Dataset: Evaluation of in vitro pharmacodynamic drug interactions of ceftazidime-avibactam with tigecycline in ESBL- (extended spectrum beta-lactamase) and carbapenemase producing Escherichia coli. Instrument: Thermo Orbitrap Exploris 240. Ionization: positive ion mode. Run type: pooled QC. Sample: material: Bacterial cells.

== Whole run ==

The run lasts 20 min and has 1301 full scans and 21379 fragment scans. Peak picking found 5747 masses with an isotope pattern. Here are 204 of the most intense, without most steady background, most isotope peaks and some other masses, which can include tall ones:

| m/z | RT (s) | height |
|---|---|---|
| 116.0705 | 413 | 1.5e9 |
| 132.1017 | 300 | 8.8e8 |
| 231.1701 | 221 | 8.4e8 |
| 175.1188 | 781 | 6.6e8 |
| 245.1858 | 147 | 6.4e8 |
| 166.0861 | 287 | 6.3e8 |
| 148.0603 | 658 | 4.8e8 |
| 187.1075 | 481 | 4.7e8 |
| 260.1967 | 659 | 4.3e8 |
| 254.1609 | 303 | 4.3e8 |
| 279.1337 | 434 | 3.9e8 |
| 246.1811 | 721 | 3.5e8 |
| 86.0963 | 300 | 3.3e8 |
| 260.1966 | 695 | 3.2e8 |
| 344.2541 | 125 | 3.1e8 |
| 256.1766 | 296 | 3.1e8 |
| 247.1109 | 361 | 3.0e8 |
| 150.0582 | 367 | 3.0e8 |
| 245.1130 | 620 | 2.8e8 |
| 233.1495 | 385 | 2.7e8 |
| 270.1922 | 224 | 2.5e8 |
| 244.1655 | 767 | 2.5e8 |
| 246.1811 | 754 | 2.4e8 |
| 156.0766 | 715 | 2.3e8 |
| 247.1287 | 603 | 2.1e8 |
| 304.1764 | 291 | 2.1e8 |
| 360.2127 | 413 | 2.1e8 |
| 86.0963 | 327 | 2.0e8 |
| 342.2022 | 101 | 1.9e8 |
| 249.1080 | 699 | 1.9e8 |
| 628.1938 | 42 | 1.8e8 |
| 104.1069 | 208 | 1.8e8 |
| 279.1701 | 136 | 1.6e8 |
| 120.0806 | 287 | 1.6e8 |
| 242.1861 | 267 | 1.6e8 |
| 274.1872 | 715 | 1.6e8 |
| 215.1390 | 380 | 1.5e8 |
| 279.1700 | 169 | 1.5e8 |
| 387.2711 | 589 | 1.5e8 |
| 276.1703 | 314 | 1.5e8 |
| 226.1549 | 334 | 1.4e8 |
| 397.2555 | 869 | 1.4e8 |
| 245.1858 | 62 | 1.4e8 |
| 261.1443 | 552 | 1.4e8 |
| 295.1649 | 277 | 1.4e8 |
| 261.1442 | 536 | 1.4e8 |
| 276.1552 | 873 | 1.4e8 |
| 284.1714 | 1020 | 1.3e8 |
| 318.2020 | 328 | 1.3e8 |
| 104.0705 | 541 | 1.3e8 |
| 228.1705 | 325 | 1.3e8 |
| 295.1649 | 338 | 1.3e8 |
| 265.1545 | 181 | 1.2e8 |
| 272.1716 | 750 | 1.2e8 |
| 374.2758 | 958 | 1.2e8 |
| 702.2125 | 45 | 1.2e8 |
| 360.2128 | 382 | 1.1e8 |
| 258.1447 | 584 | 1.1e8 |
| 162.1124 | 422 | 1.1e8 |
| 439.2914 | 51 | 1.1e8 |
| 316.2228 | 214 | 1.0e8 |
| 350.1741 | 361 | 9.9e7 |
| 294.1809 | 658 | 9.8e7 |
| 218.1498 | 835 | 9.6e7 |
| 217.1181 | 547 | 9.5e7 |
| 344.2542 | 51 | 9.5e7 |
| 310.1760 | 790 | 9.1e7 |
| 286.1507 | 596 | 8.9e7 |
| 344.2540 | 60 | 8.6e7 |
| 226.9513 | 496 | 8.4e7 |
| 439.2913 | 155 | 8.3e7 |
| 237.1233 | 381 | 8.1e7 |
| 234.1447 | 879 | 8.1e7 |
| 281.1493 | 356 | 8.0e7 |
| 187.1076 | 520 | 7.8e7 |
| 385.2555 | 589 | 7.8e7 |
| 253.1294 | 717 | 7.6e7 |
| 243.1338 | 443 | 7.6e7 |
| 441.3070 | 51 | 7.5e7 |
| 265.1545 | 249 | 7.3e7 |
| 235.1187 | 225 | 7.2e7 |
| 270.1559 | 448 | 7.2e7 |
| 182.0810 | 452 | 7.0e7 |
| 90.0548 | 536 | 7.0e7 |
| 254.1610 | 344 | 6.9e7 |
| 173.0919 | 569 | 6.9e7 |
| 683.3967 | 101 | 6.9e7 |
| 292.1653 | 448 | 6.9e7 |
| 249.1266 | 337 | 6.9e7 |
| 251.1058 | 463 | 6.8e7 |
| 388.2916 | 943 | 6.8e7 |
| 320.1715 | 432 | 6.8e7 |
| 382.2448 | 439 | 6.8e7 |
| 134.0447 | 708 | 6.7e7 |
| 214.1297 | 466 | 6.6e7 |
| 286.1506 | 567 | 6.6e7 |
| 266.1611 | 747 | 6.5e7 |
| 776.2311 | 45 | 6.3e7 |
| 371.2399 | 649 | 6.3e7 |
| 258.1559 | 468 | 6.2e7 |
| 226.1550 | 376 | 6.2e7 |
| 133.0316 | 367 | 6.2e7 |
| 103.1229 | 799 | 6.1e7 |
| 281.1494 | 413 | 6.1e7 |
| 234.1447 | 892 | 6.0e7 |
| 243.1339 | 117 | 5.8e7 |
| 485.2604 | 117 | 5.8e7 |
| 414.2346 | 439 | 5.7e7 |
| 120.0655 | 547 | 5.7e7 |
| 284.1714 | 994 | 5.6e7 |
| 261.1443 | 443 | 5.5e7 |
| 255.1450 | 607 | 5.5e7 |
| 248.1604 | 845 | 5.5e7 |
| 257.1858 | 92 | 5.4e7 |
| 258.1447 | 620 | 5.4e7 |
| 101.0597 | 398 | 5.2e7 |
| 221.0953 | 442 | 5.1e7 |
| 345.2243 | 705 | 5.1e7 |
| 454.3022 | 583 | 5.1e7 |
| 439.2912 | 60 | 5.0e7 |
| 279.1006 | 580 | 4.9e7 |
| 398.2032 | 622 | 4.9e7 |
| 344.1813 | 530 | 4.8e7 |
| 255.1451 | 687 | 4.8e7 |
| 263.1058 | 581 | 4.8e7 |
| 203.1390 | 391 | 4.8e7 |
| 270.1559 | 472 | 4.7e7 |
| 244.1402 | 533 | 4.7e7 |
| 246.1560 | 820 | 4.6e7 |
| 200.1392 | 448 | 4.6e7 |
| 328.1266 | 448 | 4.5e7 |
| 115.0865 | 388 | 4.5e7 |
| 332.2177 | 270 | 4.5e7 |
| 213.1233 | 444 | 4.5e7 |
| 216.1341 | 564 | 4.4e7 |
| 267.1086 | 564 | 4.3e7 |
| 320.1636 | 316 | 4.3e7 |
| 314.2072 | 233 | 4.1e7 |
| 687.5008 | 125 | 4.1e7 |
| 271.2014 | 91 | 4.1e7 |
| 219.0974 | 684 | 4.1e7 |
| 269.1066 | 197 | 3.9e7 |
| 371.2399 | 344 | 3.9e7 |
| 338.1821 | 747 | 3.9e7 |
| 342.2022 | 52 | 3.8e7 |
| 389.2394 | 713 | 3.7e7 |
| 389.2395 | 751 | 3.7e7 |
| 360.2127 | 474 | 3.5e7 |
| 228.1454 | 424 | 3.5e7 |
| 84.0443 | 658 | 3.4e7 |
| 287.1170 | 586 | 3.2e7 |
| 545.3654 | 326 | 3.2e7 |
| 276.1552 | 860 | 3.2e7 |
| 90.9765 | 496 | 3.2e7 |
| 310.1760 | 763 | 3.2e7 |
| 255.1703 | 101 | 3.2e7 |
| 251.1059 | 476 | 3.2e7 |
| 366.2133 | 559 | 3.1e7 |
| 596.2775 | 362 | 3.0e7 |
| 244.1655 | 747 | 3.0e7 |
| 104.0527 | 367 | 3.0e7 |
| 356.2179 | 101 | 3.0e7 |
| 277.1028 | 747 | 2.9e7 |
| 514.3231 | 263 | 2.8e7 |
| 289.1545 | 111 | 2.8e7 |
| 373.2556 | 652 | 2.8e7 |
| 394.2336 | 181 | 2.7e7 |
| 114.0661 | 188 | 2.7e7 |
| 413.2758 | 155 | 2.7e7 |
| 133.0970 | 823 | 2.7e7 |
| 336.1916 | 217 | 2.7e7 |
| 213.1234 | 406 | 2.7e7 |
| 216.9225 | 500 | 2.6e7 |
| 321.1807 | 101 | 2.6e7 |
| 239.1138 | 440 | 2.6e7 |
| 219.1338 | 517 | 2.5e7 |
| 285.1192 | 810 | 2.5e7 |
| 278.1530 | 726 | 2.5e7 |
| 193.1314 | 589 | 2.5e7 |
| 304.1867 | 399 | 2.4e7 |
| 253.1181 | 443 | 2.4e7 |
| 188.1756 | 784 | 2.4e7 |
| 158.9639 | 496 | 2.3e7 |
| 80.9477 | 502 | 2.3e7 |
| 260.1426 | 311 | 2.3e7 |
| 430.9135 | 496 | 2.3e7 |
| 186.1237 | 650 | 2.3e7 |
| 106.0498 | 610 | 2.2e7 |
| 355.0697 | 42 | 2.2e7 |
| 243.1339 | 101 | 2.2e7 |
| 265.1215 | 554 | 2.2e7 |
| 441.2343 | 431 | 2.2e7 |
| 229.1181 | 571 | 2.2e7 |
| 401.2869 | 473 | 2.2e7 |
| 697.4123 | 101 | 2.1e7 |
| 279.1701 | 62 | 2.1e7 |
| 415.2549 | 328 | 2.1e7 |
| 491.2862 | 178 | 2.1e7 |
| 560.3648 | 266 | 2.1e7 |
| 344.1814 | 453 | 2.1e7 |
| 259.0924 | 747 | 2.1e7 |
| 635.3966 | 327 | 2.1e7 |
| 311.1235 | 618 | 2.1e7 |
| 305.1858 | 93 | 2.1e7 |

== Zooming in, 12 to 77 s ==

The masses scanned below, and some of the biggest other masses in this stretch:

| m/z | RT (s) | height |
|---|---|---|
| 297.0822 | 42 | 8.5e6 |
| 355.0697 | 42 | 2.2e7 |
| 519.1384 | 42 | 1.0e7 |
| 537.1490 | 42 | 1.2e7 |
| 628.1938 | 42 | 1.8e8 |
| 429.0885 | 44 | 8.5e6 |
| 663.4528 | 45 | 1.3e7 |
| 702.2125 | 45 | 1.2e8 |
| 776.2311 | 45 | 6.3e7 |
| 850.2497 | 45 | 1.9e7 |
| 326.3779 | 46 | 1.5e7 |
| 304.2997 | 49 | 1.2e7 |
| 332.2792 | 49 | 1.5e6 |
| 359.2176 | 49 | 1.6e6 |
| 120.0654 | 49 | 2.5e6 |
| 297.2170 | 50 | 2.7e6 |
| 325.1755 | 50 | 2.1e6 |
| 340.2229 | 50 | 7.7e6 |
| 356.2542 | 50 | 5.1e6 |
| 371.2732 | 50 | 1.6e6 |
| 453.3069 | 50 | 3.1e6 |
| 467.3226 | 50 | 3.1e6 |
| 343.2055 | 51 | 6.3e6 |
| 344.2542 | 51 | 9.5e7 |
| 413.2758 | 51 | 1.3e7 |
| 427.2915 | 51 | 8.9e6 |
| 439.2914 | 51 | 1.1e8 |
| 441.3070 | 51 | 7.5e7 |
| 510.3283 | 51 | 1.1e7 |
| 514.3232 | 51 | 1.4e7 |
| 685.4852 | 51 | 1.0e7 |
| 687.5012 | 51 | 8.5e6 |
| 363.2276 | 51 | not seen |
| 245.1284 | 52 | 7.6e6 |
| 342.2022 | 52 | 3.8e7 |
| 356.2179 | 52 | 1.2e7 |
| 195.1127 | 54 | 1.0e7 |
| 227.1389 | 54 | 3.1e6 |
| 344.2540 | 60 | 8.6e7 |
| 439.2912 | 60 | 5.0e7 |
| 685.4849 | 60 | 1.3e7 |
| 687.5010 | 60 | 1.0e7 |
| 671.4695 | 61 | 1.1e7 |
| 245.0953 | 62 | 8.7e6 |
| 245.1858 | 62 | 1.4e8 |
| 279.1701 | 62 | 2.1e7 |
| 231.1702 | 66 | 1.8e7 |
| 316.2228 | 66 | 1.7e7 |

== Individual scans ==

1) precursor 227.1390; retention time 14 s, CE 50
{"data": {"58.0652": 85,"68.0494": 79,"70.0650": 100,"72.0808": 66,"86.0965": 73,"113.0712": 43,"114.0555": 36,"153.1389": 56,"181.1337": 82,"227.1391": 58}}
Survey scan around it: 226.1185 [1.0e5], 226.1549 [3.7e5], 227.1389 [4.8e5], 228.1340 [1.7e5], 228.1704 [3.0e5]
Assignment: Ion C11H19N2O3+, likely [M+H]+ of C11H18N2O3; structure open. Estimated probability 0.93.
Possible structures for C11H18N2O3 [M+H]+ (probability): cyclo(L-Leu-L-4-Hyp), CC(C)CC1NC(=O)C2CC(O)CN2C1=O (0.12); CC(C)CC1NC(=O)C2C(O)CCN2C1=O (0.10); CCC(C)C1NC(=O)C2C(O)CCN2C1=O (0.07); CCC(C)C1NC(=O)C2CCC(O)N2C1=O (0.04); Staphyloamide A, CCC(C)C1NC(=O)C2(O)CCCN2C1=O (0.04); none of these (0.63)
Peak formulas, by exact mass: 58.0652 C3H8N+ loss of C8H11NO3; 68.0494 C4H6N+ loss of C7H13NO3; 70.0650 C4H8N+ loss of C7H11NO3; 72.0808 C4H10N+ loss of C7H9NO3; 86.0965 C5H12N+ loss of C6H7NO3; 113.0712 C5H9N2O+ loss of C6H10O2; 114.0555 C5H8NO2+ loss of C6H11NO; 153.1389 C9H17N2+ loss of C2H2O3; 181.1337 C10H17N2O+ loss of CH2O2; 227.1391 precursor

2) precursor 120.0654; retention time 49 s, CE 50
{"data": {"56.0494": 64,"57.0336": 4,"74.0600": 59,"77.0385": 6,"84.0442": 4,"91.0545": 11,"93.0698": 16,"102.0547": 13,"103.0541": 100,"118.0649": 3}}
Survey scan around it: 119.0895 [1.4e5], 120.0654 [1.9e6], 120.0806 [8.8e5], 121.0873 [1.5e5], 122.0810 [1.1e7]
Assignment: The ion is C4H10NO3+. Estimated probability 1.00.
Peak formulas, by exact mass: 56.0494 C3H6N+ loss of CH2O2 + H2O; 57.0336 C3H5O+ loss of CH5NO2; 74.0600 C3H8NO+ loss of CH2O2; 84.0442 C4H6NO+ loss of 2 H2O; 102.0547 C4H8NO2+ loss of H2O

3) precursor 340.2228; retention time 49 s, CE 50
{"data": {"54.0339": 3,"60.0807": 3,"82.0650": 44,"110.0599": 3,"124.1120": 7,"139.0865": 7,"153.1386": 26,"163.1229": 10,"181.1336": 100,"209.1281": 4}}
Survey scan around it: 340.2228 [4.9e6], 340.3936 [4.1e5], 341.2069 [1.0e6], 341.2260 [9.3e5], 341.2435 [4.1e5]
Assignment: Best ion formula, uncertain: C17H30N3O4+. Estimated probability 0.73.
Peak formulas, by exact mass: 82.0650 C5H8N+; 124.1120 C8H14N+; 139.0865 C7H11N2O+; 153.1386 C9H17N2+ loss of C8H13NO4; 163.1229 C10H15N2+ loss of C7H15NO4; 181.1336 C10H17N2O+ loss of C7H13NO3

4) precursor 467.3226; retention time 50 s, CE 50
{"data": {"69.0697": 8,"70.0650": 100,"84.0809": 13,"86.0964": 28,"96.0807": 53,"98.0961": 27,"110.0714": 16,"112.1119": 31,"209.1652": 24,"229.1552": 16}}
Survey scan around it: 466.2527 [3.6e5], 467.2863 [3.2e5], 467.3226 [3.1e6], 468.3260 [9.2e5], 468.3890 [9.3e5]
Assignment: Ranked ion formulas (unconfirmed): C24H43N4O5+, score 0.87. If right, neutral C24H42N4O5, [M+H]+. If C24H43N4O5+: fragment formulas: 229.1552 C11H21N2O3+, 209.1652 C12H21N2O+, 112.1119 C7H14N+, 110.0714 C5H8N3+, 98.0961 C6H12N+, 96.0807 C6H10N+, 86.0964 C5H12N+, 84.0809 C5H10N+, 70.0650 C4H8N+, 69.0697 C5H9+.

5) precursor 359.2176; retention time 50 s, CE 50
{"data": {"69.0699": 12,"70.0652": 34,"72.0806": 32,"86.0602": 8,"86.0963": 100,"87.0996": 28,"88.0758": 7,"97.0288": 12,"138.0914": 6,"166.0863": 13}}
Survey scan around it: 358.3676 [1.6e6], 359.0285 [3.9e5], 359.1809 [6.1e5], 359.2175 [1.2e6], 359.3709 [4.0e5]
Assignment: Ion C17H31N2O6+, likely [M+H]+ of C17H30N2O6; structure open. This scan alone may not settle the call. Estimated probability 0.78. The spectrum may be mixed.
Peak formulas, by exact mass: 69.0699 C5H9+; 70.0652 C4H8N+; 72.0806 C4H10N+; 86.0602 C4H8NO+; 86.0963 C5H12N+; 88.0758 C4H10NO+; 97.0288 C5H5O2+; 138.0914 C8H12NO+; 166.0863 C9H12NO2+ loss of C8H19NO4

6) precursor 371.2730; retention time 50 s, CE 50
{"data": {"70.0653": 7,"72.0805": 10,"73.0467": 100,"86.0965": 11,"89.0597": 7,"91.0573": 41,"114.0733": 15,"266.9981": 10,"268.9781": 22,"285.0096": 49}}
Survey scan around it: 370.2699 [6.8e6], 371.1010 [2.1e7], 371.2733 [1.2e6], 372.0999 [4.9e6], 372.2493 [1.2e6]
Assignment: Reads as siloxane background ion. Estimated probability 0.95. The spectrum may be mixed.

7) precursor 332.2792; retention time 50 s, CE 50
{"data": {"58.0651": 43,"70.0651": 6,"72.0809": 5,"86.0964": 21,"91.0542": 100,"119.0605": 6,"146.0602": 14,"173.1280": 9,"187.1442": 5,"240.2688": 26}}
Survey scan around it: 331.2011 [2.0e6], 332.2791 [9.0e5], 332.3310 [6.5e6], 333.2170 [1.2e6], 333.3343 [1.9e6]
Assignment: The ion is C18H38NO4+. Estimated probability 0.97. Likely class: Fatty Acyls. This scan alone may not settle the call. The spectrum may be mixed.
Peak formulas, by exact mass: 91.0542 C7H7+; 240.2688 C16H34N+ loss of C2H4O4

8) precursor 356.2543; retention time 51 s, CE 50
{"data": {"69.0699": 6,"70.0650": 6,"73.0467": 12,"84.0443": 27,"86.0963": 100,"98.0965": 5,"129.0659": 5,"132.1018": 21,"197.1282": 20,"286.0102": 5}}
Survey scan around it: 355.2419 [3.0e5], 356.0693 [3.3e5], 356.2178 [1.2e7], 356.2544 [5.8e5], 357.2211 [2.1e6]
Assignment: Best ion formula, uncertain: C18H34N3O4+. Estimated probability 0.53. The spectrum may be mixed.
Peak formulas, by exact mass: 69.0699 C5H9+; 70.0650 C4H8N+; 84.0443 C4H6NO+; 86.0963 C5H12N+; 98.0965 C6H12N+; 129.0659 C5H9N2O2+; 132.1018 C6H14NO2+; 197.1282 C10H17N2O2+ loss of C8H17NO2

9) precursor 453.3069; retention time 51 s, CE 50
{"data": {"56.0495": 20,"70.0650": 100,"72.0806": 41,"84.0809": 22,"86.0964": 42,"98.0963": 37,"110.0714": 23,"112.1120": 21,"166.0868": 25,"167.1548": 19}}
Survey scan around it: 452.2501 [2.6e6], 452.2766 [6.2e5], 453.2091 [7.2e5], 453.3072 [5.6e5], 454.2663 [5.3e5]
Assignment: Low-mass fragments fit 112.1120 C7H14N+, 110.0714 C5H8N3+, 98.0963 C6H12N+, 86.0964 C5H12N+, 84.0809 C5H10N+, 72.0806 C4H10N+, 70.0650 C4H8N+, 56.0495 C3H6N+. Ranked ion formulas (unconfirmed): C23H41N4O5+, score 0.32. The spectrum may be mixed.

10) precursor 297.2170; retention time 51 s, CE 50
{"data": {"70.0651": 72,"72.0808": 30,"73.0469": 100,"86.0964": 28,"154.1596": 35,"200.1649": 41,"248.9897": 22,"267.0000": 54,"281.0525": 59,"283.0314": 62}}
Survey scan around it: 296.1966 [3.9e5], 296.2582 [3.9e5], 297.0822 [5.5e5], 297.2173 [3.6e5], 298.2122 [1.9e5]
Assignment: Best ion formula, uncertain: C16H29N2O3+. Some main peaks are unassigned, so the spectrum may be mixed. The spectrum may be mixed.

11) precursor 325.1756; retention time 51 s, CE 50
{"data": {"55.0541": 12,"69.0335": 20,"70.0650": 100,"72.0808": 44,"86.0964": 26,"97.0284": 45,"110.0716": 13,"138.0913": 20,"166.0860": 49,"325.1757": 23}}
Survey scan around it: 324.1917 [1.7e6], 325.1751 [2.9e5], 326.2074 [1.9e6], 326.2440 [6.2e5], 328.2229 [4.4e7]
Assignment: Ion C16H25N2O5+, likely [M+H]+ of C16H24N2O5; structure open. Estimated probability 0.74. Likely class: Carboxylic acids and derivatives. The spectrum may be mixed.
Peak formulas, by exact mass: 55.0541 C4H7+; 69.0335 C4H5O+; 70.0650 C4H8N+; 72.0808 C4H10N+; 86.0964 C5H12N+; 97.0284 C5H5O2+; 138.0913 C8H12NO+ loss of C8H13NO4; 166.0860 C9H12NO2+ loss of C7H13NO3; 325.1757 precursor

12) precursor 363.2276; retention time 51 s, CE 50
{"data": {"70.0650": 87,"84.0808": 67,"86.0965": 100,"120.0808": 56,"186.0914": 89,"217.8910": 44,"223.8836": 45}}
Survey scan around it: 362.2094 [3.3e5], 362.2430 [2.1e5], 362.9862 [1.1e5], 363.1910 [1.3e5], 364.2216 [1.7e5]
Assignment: Best ion formula, uncertain: C20H31N2O4+. Estimated probability 0.76.
Peak formulas, by exact mass: 70.0650 C4H8N+; 84.0808 C5H10N+; 86.0965 C5H12N+; 120.0808 C8H10N+; 186.0914 C12H12NO+ loss of C8H19NO3

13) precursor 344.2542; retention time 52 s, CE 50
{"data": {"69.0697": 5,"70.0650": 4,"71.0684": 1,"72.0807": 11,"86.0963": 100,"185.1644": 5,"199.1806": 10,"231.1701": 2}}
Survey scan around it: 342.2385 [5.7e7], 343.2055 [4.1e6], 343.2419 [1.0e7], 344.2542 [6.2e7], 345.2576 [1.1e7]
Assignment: Ion C17H34N3O4+, likely [M+H]+ of C17H33N3O4; structure open. Estimated probability 0.97.
Possible structures for C17H33N3O4 [M+H]+ (probability): Ile-Ile-Val, CCC(C)C(N)C(=O)NC(C(=O)NC(C(=O)O)C(C)C)C(C)CC (0.18); Leu-Ile-Val, CCC(C)C(NC(=O)C(N)CC(C)C)C(=O)NC(C(=O)O)C(C)C (0.07); Ile-Leu-Val, CCC(C)C(N)C(=O)NC(CC(C)C)C(=O)NC(C(=O)O)C(C)C (0.07); Leu-Leu-Val, CC(C)CC(N)C(=O)NC(CC(C)C)C(=O)NC(C(=O)O)C(C)C (0.05); none of these (0.63)
Peak formulas, by exact mass: 69.0697 C5H9+; 72.0807 C4H10N+; 86.0963 C5H12N+; 185.1644 C10H21N2O+ loss of C7H13NO3; 199.1806 C11H23N2O+ loss of C6H11NO3

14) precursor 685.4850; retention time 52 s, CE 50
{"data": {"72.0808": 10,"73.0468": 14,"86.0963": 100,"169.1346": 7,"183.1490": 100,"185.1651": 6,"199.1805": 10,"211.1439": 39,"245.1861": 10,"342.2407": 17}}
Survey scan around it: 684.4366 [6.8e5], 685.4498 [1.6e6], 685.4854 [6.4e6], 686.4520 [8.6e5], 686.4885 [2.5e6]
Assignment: Low-mass fragments fit 86.0963 C5H12N+, 72.0808 C4H10N+. Ranked ion formulas (unconfirmed): C33H69N2O12+, score 0.15.

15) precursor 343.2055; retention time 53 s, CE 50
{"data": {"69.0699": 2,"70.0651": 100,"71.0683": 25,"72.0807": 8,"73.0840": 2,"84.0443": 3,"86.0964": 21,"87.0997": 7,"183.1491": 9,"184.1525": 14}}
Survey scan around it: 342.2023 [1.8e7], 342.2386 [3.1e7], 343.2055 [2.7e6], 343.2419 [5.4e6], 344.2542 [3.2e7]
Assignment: Ion C16H28N3O5+, likely [M+H]+ of C16H27N3O5; structure open. The selected precursor is its M+1 isotope peak. Estimated probability 0.91. The spectrum may be mixed.

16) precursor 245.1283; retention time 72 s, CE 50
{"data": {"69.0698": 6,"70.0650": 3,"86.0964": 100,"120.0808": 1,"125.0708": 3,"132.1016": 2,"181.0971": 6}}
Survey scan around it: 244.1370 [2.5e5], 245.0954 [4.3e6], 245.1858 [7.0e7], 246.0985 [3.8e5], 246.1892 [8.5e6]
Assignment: Tentatively cyclo(L-Phe-D-Pro), O=C1NC(Cc2ccccc2)C(=O)N2CCCC12 or a related isomer (C14H16N2O2, [M+H]+). Estimated probability 0.64. The spectrum may be mixed.
Possible structures for C14H16N2O2 [M+H]+ (probability): cyclo(L-Phe-D-Pro), O=C1NC(Cc2ccccc2)C(=O)N2CCCC12 (0.44); none of these (0.56)
Peak formulas, by exact mass: 69.0698 C5H9+ loss of C9H8N2O2; 86.0964 C5H12N+ loss of C9H5NO2; 181.0971 C9H13N2O2+ loss of C5H4

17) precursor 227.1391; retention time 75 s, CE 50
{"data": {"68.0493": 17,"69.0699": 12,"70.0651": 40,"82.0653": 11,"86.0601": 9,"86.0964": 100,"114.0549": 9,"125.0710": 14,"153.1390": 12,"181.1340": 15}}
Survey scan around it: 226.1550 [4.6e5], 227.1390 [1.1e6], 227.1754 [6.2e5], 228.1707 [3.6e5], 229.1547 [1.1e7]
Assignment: Ion C11H19N2O3+, likely [M+H]+ of C11H18N2O3; structure open. Estimated probability 0.87.
Possible structures for C11H18N2O3 [M+H]+ (probability): CCC(C)C1NC(=O)C2C(O)CCN2C1=O (0.08); CCC(C)C1NC(=O)C2CCC(O)N2C1=O (0.05); cyclo(2-Hydroxy-Pro-Leu), CC(C)CC1NC(=O)C2(O)CCCN2C1=O (0.04); Staphyloamide A, CCC(C)C1NC(=O)C2(O)CCCN2C1=O (0.04); CC(C)CC1NC(=O)C2C(O)CCN2C1=O (0.03); none of these (0.76)
Peak formulas, by exact mass: 68.0493 C4H6N+ loss of C7H13NO3; 69.0699 C5H9+ loss of C6H10N2O3; 70.0651 C4H8N+ loss of C7H11NO3; 82.0653 C5H8N+ loss of C6H11NO3; 86.0601 C4H8NO+ loss of C7H11NO2; 86.0964 C5H12N+ loss of C6H7NO3; 114.0549 C5H8NO2+ loss of C6H11NO; 125.0710 C6H9N2O+ loss of C5H10O2; 153.1390 C9H17N2+ loss of C2H2O3; 181.1340 C10H17N2O+ loss of CH2O2

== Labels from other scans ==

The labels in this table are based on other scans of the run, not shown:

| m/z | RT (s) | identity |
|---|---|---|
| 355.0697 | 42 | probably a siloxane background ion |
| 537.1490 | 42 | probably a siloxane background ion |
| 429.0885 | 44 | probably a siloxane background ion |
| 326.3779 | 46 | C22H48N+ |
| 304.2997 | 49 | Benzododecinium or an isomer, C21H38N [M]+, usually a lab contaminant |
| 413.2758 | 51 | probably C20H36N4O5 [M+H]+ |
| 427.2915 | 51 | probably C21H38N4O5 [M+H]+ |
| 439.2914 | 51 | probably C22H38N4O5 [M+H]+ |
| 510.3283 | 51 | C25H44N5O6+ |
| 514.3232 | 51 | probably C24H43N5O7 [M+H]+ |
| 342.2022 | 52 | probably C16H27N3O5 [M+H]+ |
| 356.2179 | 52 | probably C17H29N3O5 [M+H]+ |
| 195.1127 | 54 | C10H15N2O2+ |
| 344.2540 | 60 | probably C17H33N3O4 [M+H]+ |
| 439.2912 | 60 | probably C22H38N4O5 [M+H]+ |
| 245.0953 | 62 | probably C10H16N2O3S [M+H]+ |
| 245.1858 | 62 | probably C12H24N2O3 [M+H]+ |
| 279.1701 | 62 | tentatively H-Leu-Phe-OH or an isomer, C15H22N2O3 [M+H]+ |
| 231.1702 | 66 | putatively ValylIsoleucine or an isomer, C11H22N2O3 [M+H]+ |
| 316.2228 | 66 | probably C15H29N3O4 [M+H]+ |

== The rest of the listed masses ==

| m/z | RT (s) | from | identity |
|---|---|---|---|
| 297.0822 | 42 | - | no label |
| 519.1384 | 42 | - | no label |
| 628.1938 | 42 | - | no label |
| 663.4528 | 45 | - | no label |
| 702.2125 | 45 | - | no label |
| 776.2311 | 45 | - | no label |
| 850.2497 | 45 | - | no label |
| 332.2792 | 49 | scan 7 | probably C18H38NO4+ (the spectrum may be mixed) |
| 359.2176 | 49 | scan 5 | probably C17H30N2O6 [M+H]+ (the spectrum may be mixed) |
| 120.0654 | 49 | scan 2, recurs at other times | C4H10NO3+ (perhaps background, or a peak's tail) |
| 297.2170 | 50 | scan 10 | tentatively C16H29N2O3+ (the spectrum may be mixed) |
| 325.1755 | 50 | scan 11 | probably C16H24N2O5 [M+H]+ (the spectrum may be mixed) |
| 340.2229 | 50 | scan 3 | tentatively C17H30N3O4+ |
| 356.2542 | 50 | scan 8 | tentatively C18H34N3O4+ (the spectrum may be mixed) |
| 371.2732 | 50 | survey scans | probably an isotope peak of 370.2698 |
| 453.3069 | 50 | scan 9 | no label |
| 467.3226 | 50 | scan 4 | no label |
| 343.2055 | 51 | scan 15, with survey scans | probably an isotope peak of 342.2022 |
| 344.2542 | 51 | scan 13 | probably C17H33N3O4 [M+H]+ |
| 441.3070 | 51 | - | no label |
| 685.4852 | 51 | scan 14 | no label |
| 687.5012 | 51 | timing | probably [2M+H]+ of the molecule that gives 344.2542 (C17H33N3O4) |
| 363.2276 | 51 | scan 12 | tentatively C20H31N2O4+ (not in the survey scan, so doubtful) |
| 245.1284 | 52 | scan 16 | tentatively cyclo(L-Phe-D-Pro) or an isomer, C14H16N2O2 [M+H]+ (the spectrum may be mixed) |
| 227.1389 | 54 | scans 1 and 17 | probably C11H18N2O3 [M+H]+ |
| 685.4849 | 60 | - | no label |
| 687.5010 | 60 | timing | probably [2M+H]+ of the molecule that gives 344.2540 (C17H33N3O4) |
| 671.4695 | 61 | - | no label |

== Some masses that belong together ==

- At 51 s, 2 masses probably come from one molecule, C17H33N3O4: 344.2542 [M+H]+ and 687.5012 [2M+H]+.
- At 60 s, 2 masses probably come from one molecule, C17H33N3O4: 344.2540 [M+H]+ and 687.5010 [2M+H]+.